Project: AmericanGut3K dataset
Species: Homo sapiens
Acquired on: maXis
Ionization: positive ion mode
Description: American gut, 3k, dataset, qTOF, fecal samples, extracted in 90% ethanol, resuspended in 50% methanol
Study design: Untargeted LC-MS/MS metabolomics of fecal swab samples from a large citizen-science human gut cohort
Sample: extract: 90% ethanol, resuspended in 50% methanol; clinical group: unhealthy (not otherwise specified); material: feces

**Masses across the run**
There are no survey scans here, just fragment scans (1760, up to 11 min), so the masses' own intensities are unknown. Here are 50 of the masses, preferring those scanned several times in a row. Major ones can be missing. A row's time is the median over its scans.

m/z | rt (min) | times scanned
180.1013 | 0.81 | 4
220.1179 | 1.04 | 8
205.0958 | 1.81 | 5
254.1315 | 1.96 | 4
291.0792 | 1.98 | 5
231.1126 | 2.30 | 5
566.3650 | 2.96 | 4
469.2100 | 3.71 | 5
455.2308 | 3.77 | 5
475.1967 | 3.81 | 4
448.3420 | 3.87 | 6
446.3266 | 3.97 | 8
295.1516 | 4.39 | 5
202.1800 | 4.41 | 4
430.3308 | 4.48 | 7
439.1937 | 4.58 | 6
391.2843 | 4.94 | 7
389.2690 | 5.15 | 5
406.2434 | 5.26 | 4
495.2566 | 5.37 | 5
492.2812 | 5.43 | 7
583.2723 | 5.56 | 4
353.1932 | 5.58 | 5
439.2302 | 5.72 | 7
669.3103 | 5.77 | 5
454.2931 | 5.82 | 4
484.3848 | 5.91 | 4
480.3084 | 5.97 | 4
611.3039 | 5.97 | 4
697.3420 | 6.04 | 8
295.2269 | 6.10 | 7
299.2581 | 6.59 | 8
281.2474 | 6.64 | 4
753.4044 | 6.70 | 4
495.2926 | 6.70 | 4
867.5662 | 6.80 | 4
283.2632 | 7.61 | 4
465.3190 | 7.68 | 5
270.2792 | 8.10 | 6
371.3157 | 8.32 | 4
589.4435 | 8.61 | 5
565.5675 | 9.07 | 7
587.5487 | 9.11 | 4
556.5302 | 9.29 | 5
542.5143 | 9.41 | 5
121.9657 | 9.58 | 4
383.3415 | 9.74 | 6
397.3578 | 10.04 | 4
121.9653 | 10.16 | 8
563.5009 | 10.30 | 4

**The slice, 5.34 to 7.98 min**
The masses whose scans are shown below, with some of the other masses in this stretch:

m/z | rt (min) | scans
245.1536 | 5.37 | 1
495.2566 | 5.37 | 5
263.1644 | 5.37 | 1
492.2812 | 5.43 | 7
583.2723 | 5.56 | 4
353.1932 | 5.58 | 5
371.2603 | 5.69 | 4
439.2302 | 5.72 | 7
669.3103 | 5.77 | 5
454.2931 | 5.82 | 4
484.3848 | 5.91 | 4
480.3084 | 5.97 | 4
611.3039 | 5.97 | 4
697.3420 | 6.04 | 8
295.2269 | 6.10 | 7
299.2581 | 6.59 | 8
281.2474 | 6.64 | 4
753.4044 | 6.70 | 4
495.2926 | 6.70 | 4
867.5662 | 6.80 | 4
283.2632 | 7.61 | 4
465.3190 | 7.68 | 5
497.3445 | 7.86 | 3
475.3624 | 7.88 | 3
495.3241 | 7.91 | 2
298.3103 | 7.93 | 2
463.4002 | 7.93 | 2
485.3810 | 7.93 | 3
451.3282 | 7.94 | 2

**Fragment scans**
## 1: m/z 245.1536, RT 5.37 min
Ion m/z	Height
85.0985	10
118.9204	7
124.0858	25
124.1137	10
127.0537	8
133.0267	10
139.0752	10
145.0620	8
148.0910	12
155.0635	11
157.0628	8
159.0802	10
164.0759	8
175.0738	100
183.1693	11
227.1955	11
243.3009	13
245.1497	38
Tentative composition C16H21O2+. This ion alone may not settle the call.

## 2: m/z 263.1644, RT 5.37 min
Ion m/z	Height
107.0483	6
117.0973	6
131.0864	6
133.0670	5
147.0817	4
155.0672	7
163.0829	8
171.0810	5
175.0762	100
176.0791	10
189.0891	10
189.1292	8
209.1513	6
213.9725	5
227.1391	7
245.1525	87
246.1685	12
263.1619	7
Tentative composition C16H23O3+.

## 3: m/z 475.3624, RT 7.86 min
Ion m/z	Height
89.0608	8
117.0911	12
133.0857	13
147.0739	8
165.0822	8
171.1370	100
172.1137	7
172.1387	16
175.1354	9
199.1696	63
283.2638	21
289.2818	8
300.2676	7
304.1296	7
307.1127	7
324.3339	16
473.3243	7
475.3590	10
Tentative composition C26H51O7+. Confidence 0.82.
Annotated peaks: m/z 117.0911 C6H13O2+; m/z 171.1370 C10H19O2+; m/z 199.1696 C12H23O2+; m/z 283.2638 C18H35O2+; m/z 475.3590 C26H51O7+ precursor
Ranked candidates for C26H50O7 [M+H]+: 2-[2-[2-(2-octanoyloxyethoxy)ethoxy]ethoxy]ethyl decanoate, CCCCCCCCCC(=O)OCCOCCOCCOCCOC(=O)CCCCCCC 0.12; CCCCCCCCCC(=O)OCCOCCOCCOCCOC(=O)C(CC)CCCC 0.08; CCCCCCCCCC(=O)OCCOCCOCCOC(=O)CCCCCCCCCO (in silico) 0.03; other 0.77

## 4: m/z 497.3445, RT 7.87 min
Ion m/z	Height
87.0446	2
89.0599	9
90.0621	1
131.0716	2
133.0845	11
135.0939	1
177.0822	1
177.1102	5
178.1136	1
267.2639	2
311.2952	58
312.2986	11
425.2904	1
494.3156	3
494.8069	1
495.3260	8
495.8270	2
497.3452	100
Tentative composition C26H50NaO7+. Confidence 0.57.
Annotated peaks: m/z 311.2952 C20H39O2+; m/z 497.3452 C26H50NaO7+ precursor

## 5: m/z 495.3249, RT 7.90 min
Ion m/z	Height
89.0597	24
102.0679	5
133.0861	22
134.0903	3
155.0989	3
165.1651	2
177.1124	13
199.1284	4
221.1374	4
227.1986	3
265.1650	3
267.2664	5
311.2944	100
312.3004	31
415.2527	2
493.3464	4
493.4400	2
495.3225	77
Fragments with one fitting formula: 133.0861 C6H13O3+, 89.0597 C4H9O2+.

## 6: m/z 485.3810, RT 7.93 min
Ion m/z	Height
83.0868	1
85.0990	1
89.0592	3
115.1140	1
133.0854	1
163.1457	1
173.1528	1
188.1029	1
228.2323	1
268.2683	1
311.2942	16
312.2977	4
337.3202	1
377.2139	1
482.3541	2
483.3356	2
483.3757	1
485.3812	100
Tentative composition C28H53O6+. This scan alone may not settle the call. Confidence 0.78.
Annotated peaks: m/z 173.1528 C10H21O2+; m/z 311.2942 C20H39O2+
Ranked candidates for C28H52O6 [M+H]+: C=C(C)C(=O)OCCOCCOCCOC(=O)CCCCCCCCCCCCCCCCC 0.20; other 0.80

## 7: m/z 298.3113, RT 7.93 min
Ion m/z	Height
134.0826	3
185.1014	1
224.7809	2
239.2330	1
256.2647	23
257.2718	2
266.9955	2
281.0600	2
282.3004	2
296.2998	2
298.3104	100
Composition C19H40NO+; not identified further. This scan alone may not settle the call.

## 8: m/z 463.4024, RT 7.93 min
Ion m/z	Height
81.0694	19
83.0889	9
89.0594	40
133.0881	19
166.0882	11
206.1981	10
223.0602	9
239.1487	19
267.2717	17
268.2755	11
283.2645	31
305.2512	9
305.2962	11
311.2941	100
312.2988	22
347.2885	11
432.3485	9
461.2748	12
Fragments with one fitting formula: 89.0594 C4H9O2+, 81.0694 C6H9+.

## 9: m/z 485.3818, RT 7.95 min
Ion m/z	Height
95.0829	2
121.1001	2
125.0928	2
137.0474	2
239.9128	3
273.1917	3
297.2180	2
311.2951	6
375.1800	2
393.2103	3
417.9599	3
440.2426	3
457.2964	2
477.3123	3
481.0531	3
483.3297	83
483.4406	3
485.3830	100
Tentative composition C28H53O6+. This scan alone may not settle the call.

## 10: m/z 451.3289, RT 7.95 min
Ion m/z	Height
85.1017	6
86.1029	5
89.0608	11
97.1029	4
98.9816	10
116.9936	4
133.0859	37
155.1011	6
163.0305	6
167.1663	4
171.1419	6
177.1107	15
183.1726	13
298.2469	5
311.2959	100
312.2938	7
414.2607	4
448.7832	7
Fragments with one fitting formula: 133.0859 C6H13O3+, 85.1017 C6H13+.

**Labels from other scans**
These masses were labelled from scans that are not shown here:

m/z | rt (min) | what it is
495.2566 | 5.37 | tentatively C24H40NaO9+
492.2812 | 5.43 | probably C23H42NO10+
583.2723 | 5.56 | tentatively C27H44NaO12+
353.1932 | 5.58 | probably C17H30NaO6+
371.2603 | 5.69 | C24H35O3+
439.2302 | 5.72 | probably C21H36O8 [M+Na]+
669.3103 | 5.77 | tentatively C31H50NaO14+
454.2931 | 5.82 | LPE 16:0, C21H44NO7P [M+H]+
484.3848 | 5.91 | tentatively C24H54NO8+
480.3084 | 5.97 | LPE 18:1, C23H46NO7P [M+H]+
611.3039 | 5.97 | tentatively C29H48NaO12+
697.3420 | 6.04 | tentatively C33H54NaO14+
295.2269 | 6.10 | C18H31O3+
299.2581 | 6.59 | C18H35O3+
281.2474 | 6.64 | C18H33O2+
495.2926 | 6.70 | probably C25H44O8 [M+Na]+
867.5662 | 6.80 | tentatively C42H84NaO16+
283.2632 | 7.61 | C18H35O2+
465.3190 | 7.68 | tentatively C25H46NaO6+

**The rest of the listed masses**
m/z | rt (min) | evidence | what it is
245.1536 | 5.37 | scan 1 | tentatively C16H21O2+
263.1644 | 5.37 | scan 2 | tentatively C16H23O3+
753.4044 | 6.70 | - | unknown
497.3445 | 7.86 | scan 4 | tentatively C26H50NaO7+
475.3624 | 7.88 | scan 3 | tentatively C26H51O7+
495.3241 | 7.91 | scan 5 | unknown
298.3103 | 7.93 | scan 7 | probably C19H40NO+
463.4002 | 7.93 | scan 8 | unknown
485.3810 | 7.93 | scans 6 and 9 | tentatively C28H53O6+
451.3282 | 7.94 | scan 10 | unknown